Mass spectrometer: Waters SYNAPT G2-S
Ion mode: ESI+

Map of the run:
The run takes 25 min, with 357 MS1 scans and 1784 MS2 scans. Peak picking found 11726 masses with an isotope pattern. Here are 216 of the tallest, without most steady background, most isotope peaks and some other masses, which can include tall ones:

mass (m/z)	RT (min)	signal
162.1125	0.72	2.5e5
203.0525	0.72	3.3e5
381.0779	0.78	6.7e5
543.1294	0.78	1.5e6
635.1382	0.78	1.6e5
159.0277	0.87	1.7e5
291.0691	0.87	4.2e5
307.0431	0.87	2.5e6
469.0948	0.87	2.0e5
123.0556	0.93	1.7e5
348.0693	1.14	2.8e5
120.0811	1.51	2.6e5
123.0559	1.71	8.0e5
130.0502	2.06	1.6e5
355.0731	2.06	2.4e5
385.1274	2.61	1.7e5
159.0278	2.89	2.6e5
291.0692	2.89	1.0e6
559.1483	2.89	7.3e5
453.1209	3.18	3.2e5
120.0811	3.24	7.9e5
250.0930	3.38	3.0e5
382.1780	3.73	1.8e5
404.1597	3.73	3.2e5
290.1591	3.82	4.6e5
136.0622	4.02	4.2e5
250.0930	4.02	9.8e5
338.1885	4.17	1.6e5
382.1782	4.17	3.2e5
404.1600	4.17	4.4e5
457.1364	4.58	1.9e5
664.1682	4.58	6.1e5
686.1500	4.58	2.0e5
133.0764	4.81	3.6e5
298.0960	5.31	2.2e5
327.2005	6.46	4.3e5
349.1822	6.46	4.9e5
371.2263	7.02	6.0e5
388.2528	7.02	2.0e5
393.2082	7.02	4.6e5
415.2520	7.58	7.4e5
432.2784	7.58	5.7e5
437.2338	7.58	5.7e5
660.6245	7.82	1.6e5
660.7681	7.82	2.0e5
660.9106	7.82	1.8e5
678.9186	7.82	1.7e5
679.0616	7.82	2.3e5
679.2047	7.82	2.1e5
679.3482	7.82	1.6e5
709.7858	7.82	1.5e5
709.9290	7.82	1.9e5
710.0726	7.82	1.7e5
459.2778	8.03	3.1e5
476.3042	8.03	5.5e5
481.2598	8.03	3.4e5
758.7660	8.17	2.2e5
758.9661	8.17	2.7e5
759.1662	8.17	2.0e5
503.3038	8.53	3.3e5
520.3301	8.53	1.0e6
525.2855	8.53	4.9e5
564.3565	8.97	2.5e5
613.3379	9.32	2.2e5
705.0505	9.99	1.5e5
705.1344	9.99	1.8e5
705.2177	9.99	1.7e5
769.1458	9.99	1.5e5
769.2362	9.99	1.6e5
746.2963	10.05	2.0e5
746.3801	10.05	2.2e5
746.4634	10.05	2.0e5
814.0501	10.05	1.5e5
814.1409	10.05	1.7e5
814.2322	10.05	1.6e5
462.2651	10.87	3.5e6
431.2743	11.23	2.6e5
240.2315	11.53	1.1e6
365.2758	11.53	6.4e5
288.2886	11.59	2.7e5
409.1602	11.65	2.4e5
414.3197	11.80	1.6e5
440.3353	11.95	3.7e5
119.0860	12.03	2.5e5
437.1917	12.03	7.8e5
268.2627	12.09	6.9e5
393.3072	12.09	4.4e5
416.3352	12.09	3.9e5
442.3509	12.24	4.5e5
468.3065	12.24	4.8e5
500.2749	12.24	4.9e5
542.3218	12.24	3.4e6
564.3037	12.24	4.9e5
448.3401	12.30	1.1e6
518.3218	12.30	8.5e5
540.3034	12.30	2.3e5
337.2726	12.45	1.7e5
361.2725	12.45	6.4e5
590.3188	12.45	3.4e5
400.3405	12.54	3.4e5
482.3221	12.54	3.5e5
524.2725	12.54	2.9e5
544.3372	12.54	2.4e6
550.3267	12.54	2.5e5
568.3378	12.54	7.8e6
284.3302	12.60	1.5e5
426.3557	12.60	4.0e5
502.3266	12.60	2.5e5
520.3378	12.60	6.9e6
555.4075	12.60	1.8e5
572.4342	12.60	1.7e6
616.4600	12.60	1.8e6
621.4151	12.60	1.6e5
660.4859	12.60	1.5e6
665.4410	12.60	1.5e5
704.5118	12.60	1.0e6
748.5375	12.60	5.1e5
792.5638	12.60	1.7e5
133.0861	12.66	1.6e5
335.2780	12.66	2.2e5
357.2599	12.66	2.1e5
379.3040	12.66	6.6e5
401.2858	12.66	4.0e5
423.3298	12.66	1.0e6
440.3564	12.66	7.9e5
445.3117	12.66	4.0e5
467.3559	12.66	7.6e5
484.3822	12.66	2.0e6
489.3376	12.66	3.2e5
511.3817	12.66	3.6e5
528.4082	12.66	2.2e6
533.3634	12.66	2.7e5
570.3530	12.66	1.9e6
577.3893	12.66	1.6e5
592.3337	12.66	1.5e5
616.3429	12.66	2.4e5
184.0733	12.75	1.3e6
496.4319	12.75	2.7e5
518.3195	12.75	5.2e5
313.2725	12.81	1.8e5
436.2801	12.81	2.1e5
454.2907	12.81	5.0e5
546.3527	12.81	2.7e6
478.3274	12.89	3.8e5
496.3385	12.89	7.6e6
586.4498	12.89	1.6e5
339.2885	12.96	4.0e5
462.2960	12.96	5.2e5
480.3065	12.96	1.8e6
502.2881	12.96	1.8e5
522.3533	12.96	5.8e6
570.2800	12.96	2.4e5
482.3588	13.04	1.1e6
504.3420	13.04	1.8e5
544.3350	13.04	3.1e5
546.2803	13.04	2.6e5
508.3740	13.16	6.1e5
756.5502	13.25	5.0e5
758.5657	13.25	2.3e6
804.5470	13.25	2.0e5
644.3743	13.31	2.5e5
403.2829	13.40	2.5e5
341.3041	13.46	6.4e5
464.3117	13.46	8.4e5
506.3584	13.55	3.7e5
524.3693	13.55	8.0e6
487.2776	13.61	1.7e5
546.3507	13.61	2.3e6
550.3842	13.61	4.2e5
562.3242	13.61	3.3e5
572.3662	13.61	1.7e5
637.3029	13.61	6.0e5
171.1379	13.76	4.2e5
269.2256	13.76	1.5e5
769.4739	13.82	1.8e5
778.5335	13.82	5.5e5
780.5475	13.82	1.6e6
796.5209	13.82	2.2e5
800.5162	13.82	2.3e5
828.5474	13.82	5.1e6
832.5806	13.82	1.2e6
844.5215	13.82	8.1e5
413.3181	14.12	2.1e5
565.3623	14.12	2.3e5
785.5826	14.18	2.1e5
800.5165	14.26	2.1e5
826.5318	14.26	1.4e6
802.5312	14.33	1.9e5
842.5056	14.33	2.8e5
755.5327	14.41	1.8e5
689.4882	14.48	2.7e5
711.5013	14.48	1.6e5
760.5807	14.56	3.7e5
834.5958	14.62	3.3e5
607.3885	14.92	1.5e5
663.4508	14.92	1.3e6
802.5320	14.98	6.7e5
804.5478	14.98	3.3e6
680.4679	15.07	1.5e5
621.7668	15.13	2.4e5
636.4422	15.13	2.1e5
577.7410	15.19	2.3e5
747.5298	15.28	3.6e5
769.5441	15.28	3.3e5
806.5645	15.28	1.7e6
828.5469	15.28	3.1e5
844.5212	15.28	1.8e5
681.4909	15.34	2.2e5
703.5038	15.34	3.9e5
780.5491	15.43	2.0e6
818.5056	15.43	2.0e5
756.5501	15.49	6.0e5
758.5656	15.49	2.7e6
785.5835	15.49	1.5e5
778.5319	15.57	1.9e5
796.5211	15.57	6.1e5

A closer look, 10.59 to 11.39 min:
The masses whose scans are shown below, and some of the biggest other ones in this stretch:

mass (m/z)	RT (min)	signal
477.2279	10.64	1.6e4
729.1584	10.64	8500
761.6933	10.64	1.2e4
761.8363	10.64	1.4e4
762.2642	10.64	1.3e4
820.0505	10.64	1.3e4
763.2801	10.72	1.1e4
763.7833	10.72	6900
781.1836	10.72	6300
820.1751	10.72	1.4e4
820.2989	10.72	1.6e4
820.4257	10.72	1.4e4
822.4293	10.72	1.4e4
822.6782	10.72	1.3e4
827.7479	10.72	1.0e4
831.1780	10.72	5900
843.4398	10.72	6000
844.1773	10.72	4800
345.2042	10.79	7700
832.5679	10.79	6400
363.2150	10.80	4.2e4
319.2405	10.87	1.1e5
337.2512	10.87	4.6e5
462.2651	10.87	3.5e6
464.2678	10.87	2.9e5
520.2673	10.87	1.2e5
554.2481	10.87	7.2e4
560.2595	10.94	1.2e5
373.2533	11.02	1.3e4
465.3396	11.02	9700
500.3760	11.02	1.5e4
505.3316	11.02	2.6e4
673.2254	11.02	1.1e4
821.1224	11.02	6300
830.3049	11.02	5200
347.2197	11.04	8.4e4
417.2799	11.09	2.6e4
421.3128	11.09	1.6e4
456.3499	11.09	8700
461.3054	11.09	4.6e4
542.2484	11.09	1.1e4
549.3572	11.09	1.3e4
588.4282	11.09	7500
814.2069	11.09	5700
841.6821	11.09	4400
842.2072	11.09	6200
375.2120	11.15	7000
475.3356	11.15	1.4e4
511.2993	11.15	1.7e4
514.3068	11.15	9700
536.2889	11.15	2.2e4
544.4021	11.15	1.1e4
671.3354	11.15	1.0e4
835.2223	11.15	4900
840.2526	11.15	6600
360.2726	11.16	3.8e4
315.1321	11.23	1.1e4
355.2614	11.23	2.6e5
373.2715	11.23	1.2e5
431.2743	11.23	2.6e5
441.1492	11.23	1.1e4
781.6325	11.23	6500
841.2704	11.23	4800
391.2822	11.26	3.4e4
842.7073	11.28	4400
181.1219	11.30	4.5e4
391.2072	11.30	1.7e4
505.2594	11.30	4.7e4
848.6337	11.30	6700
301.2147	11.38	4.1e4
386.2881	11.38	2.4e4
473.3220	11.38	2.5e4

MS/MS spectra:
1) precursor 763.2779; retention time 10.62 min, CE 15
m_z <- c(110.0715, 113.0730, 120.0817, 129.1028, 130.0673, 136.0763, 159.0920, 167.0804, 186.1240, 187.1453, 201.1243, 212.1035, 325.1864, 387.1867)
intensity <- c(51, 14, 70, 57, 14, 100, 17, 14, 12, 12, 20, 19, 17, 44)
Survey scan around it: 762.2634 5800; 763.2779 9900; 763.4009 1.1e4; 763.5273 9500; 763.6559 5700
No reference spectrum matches. No confident formula. Low-mass fragments fit 159.0920 C10H11N2+, 136.0763 C8H10NO+, 129.1028 C6H13N2O+, 110.0715 C5H8N3+. Often a marker: 159.0920 (tryptophan immonium), 136.0763 (tyrosine immonium), 110.0715 (histidine immonium); isomers are possible. The spectrum may be mixed.

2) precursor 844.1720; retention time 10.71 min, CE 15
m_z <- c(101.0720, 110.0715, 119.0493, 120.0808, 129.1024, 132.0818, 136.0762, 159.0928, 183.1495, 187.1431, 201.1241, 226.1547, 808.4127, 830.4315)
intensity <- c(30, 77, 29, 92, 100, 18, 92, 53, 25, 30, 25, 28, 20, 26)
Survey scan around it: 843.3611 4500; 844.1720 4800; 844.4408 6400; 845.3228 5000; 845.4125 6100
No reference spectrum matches. No confident formula. Low-mass fragments fit 136.0762 C8H10NO+, 129.1024 C6H13N2O+, 120.0808 C8H10N+. Often a marker: 136.0762 (tyrosine immonium), 120.0808 (phenylalanine immonium); isomers are possible. The spectrum may be mixed.

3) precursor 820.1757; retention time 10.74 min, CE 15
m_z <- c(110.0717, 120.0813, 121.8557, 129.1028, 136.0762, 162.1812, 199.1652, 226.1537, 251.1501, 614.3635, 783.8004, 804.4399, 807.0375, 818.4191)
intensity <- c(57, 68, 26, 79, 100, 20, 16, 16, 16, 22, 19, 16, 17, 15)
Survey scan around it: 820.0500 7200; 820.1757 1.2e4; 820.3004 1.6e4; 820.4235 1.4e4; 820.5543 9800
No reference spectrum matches. No confident formula. Low-mass fragments fit 136.0762 C8H10NO+, 129.1028 C6H13N2O+, 120.0813 C8H10N+. Often a marker: 136.0762 (tyrosine immonium), 120.0813 (phenylalanine immonium); isomers are possible. The spectrum may be mixed.

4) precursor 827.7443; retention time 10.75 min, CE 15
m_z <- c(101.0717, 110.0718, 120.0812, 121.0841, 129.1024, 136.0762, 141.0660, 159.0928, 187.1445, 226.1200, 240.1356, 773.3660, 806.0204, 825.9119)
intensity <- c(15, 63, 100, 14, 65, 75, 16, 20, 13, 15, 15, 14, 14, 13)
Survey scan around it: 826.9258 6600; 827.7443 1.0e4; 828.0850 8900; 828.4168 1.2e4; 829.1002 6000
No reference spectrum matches. No confident formula. Low-mass fragments fit 141.0660 C6H9N2O2+, 136.0762 C8H10NO+, 129.1024 C6H13N2O+, 120.0812 C8H10N+, 101.0717 C4H9N2O+. Often a marker: 136.0762 (tyrosine immonium), 120.0812 (phenylalanine immonium); isomers are possible. The spectrum may be mixed.

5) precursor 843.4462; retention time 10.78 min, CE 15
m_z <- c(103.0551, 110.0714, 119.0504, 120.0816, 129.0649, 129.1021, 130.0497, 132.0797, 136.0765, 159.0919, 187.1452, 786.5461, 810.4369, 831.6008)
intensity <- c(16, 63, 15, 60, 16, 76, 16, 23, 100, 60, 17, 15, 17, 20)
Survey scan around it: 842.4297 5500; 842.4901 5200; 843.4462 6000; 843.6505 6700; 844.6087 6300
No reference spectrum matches. No confident formula. Low-mass fragments fit 159.0919 C10H11N2+, 136.0765 C8H10NO+, 130.0497 C5H8NO3+, 120.0816 C8H10N+, 110.0714 C5H8N3+, 103.0551 C8H7+. Often a marker: 159.0919 (tryptophan immonium), 136.0765 (tyrosine immonium), 120.0816 (phenylalanine immonium); isomers are possible. The spectrum may be mixed.

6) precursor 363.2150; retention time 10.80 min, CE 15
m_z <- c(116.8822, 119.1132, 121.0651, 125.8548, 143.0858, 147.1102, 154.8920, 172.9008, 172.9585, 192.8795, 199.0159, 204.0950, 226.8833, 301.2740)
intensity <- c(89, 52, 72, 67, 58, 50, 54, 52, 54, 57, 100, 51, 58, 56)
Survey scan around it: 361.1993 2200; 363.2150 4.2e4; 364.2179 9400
Composition C21H31O5+; not identified further. Much of the strong signal is not assigned to this ion.

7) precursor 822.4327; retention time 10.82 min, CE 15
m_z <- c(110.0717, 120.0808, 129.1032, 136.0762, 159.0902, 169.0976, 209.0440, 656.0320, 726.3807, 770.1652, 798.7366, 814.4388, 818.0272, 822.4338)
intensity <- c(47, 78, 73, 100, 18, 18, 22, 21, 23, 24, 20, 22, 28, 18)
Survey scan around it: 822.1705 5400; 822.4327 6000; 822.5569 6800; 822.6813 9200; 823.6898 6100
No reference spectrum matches. No confident formula. Low-mass fragments fit 169.0976 C8H13N2O2+, 136.0762 C8H10NO+, 120.0808 C8H10N+. Often a marker: 136.0762 (tyrosine immonium), 120.0808 (phenylalanine immonium); isomers are possible. The spectrum may be mixed.

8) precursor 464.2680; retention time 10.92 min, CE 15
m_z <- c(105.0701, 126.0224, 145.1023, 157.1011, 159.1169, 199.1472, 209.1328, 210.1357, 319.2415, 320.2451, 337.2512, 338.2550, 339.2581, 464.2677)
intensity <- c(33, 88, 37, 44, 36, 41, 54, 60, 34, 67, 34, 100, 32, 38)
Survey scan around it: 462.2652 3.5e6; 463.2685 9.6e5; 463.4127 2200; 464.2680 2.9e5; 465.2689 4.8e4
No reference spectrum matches. No confident formula. Low-mass fragments fit 159.1169 C12H15+, 157.1011 C12H13+, 105.0701 C8H9+.

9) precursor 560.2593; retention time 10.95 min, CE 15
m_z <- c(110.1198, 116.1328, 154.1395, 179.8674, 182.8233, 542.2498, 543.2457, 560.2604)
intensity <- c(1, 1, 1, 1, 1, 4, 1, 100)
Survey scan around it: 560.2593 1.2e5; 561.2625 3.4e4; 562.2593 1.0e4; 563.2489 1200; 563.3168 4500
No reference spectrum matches. Formula candidates: C31H39NNaO7+ 0.10. Precursor loses H2O to 542.2498.

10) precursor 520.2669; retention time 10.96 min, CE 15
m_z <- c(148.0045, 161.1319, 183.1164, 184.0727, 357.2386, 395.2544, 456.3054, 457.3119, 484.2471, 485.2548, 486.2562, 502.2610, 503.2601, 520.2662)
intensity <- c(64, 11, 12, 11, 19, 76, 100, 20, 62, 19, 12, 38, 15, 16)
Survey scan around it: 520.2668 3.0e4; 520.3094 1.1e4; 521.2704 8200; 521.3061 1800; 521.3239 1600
Ion formula probably C26H43NNaO6S+.

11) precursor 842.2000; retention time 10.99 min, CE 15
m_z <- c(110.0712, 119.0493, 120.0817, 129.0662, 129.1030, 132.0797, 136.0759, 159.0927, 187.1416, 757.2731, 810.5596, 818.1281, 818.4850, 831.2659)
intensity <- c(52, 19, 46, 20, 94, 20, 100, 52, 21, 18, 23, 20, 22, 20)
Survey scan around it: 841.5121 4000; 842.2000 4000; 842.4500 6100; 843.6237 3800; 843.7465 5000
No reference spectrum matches. No confident formula. Low-mass fragments fit 136.0759 C8H10NO+, 129.1030 C6H13N2O+, 129.0662 C5H9N2O2+, 120.0817 C8H10N+, 110.0712 C5H8N3+. Often a marker: 136.0759 (tyrosine immonium), 120.0817 (phenylalanine immonium), 110.0712 (histidine immonium); isomers are possible. The spectrum may be mixed.

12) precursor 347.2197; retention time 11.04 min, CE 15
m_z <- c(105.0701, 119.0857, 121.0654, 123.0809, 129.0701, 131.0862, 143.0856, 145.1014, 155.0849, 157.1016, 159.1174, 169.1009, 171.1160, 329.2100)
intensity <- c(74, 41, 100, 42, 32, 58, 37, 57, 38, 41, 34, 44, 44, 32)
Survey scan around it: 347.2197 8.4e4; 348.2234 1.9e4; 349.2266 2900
[M+H]+ of C21H30O4. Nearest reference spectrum Corticosterone, CC12CCC(=O)C=C1CCC1C2C(O)CC2(C)C(C(=O)CO)CCC12; the fit is partial, so an isomer is as likely. (Steroids and steroid derivatives).
Assigned peaks:
  119.0857 C9H11+
  121.0654 C8H9O+
  123.0809 C8H11O+
  129.0701 C10H9+
  131.0862 C10H11+
  143.0856 C11H11+
  145.1014 C11H13+
  155.0849 C12H11+
  157.1016 C12H13+
  159.1174 C12H15+
  169.1009 C13H13+

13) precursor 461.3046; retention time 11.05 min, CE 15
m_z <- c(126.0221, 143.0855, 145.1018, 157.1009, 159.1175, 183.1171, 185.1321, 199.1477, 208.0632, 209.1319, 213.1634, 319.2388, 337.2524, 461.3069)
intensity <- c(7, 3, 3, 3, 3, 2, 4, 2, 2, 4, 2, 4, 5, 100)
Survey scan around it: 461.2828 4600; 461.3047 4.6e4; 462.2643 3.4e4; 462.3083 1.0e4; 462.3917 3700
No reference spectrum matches. No confident formula. Low-mass fragments fit 159.1175 C12H15+, 157.1009 C12H13+, 145.1018 C11H13+, 143.0855 C11H11+.

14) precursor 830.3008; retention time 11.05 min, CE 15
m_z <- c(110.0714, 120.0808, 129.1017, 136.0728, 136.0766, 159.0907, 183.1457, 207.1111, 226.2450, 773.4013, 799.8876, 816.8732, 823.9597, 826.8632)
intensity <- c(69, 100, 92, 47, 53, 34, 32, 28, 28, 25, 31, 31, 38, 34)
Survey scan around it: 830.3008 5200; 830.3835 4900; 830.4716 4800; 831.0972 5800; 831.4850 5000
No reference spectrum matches. No confident formula. Low-mass fragments fit 136.0766 C8H10NO+, 120.0808 C8H10N+, 110.0714 C5H8N3+. Often a marker: 136.0766 (tyrosine immonium), 120.0808 (phenylalanine immonium), 110.0714 (histidine immonium); isomers are possible. The spectrum may be mixed.

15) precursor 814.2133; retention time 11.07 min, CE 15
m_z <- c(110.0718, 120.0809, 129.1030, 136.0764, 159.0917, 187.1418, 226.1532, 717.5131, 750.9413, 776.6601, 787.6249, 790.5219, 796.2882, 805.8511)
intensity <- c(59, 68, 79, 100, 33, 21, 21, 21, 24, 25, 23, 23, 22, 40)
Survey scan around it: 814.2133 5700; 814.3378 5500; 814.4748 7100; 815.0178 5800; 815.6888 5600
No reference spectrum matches. No confident formula. Low-mass fragments fit 159.0917 C10H11N2+, 136.0764 C8H10NO+, 129.1030 C6H13N2O+, 120.0809 C8H10N+. Often a marker: 159.0917 (tryptophan immonium), 136.0764 (tyrosine immonium), 120.0809 (phenylalanine immonium); isomers are possible. The spectrum may be mixed.

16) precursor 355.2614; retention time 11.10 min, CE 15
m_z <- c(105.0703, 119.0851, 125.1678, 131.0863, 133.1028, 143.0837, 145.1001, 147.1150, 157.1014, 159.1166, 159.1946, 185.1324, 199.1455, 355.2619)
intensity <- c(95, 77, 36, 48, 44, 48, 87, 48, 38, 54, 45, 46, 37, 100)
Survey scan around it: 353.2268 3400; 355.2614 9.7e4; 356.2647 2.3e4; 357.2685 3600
Ion formula probably C24H35O2+.

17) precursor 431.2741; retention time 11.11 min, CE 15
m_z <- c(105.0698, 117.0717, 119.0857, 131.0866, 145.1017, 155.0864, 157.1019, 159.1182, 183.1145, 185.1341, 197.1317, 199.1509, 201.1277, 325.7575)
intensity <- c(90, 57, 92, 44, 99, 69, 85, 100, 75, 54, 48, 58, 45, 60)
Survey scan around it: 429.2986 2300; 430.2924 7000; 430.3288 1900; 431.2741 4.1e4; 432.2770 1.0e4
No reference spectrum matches. No confident formula. Low-mass fragments fit 157.1019 C12H13+, 155.0864 C12H11+, 145.1017 C11H13+, 119.0857 C9H11+, 105.0698 C8H9+.

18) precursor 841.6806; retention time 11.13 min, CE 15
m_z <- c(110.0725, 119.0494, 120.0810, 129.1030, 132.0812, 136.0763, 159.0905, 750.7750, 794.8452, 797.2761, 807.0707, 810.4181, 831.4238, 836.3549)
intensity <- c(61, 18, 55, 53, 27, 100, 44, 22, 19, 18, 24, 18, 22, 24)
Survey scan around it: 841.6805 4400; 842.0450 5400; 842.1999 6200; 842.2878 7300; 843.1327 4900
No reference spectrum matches. No confident formula. Low-mass fragments fit 136.0763 C8H10NO+, 132.0812 C9H10N+, 129.1030 C6H13N2O+, 120.0810 C8H10N+. Often a marker: 136.0763 (tyrosine immonium), 120.0810 (phenylalanine immonium); isomers are possible. The spectrum may be mixed.

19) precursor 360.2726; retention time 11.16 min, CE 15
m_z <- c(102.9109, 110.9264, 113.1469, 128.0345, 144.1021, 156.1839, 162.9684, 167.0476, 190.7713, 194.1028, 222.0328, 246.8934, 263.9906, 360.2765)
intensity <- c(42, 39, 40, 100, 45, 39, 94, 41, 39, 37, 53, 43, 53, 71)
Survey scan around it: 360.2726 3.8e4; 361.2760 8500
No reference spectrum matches. No confident formula. Low-mass fragments fit 144.1021 C7H14NO2+, 128.0345 C5H6NO3+.

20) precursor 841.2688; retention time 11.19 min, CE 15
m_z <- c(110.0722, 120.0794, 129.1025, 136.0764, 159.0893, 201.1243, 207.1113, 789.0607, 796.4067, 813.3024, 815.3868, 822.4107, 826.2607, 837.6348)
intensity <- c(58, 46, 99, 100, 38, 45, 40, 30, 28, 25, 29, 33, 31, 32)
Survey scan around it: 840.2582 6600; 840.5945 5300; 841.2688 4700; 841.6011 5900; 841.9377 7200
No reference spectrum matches. No confident formula. Low-mass fragments fit 136.0764 C8H10NO+, 129.1025 C6H13N2O+. Often a marker: 136.0764 (tyrosine immonium); isomers are possible. The spectrum may be mixed.

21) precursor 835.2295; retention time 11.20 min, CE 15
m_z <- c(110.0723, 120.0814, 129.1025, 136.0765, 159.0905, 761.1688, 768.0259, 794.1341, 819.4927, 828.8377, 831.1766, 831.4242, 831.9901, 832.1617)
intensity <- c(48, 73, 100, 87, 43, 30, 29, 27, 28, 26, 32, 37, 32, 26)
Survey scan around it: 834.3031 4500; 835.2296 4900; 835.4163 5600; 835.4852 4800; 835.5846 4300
Likely siloxane background ion. A better scan would help confirm this. The spectrum may be mixed.

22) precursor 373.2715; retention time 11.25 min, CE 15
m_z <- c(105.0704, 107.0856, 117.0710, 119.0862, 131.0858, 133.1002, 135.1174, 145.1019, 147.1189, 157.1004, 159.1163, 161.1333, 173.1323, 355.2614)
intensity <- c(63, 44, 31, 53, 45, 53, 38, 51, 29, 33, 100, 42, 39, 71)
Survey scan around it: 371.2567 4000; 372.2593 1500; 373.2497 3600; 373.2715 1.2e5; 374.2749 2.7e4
Composition C24H37O3+; not identified further. Likely class: Steroids and steroid derivatives.
Structure candidates for C24H38O4 [M+H-H2O]+, most likely first:
  CC(CCC(=O)O)C1CCC2C3CC(=O)C4CC(O)CCC4(C)C3CCC12C (0.07)
  3beta,7beta-Dihydroxychol-5-en-24-oic Acid, CC(CCC(=O)O)C1CCC2C3C(O)C=C4CC(O)CCC4(C)C3CCC12C (0.03)
  something else (0.90)
Assigned peaks:
  105.0704 C8H9+
  107.0856 C8H11+
  119.0862 C9H11+
  131.0858 C10H11+
  135.1174 C10H15+
  145.1019 C11H13+
  157.1004 C12H13+
  159.1163 C12H15+
  161.1333 C12H17+
  173.1323 C13H17+

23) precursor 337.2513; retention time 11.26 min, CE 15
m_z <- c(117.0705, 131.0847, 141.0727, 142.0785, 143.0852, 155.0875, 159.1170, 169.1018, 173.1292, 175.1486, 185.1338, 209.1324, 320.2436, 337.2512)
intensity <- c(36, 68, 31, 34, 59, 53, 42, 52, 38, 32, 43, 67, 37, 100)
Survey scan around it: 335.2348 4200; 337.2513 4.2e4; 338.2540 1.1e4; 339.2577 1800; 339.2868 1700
Ion formula probably C24H33O+.

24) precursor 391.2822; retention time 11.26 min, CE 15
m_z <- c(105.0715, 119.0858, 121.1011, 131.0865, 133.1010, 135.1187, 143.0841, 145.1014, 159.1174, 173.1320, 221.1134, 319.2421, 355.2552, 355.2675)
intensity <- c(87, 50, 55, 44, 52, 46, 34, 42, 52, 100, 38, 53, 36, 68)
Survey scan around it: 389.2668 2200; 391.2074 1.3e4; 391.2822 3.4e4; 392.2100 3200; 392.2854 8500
Composition C24H39O4+; not identified further.

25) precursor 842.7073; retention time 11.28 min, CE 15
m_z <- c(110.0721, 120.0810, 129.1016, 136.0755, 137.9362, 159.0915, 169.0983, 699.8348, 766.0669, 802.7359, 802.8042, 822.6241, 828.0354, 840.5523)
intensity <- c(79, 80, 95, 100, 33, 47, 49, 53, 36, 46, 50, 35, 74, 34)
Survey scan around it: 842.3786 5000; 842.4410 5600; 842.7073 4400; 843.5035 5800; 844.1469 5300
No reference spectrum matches. No confident formula. Low-mass fragments fit 159.0915 C10H11N2+, 120.0810 C8H10N+. Often a marker: 159.0915 (tryptophan immonium), 120.0810 (phenylalanine immonium); isomers are possible. The spectrum may be mixed.

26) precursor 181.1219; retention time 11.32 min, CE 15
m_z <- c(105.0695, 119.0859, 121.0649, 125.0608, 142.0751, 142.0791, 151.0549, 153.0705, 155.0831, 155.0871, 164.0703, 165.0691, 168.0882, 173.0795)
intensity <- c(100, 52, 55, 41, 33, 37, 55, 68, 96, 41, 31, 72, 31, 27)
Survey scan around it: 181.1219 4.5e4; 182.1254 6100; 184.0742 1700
Ion formula probably C11H17O2+. Much of the strong signal is not assigned to this ion.

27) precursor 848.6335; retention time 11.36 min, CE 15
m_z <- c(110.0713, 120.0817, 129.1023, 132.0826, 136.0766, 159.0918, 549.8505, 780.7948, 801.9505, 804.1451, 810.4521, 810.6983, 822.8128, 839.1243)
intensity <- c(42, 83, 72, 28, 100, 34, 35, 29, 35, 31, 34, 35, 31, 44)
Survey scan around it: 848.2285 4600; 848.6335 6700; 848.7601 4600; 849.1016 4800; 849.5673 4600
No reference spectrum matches. No confident formula. Low-mass fragments fit 159.0918 C10H11N2+, 136.0766 C8H10NO+, 129.1023 C6H13N2O+, 120.0817 C8H10N+, 110.0713 C5H8N3+. Often a marker: 159.0918 (tryptophan immonium), 136.0766 (tyrosine immonium), 120.0817 (phenylalanine immonium); isomers are possible. The spectrum may be mixed.

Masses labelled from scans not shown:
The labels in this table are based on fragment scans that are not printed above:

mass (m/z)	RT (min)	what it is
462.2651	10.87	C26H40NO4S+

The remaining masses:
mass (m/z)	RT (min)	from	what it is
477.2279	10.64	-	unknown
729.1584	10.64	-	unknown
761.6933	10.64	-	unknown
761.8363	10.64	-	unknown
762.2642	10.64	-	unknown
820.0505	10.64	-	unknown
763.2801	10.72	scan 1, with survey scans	probably an isotope peak of 762.2642
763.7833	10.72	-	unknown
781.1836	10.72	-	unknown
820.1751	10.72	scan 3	unknown
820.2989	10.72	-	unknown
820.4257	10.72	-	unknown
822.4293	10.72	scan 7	unknown
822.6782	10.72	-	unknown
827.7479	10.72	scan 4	unknown
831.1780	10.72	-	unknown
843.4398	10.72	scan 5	unknown
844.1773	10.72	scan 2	unknown
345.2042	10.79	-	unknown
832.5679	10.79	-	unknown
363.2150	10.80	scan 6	probably C21H31O5+ (the spectrum may be mixed)
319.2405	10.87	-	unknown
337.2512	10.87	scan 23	tentatively C24H33O+
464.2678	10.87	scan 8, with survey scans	probably an isotope peak of 462.2651
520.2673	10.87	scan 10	tentatively C26H43NNaO6S+
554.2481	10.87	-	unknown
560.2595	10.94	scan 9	unknown
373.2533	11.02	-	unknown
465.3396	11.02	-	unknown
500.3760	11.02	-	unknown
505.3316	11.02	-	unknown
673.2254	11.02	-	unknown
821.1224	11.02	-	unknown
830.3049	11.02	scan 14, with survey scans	probably an isotope peak of 829.9606
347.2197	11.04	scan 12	tentatively Corticosterone or an isomer, C21H30O4 [M+H]+
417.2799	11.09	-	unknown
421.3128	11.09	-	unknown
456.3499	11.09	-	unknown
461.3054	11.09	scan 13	unknown
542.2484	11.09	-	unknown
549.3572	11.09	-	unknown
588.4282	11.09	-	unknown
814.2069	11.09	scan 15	unknown
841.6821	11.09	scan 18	unknown
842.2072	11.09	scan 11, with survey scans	probably an isotope peak of 841.8859
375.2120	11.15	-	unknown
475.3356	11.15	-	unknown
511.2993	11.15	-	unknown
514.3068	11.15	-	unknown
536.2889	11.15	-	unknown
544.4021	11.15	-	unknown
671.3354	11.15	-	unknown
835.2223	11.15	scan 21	probably a siloxane background ion
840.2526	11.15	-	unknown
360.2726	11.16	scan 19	unknown
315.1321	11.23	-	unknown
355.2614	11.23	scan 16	tentatively C24H35O2+
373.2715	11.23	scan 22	C24H37O3+
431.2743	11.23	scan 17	unknown
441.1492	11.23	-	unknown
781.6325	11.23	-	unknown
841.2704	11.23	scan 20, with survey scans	probably an isotope peak of 840.2526
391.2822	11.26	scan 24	probably C24H39O4+
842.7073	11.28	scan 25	unknown
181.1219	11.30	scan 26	tentatively C11H17O2+ (the spectrum may be mixed)
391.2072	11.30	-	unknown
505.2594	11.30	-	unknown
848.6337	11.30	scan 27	unknown
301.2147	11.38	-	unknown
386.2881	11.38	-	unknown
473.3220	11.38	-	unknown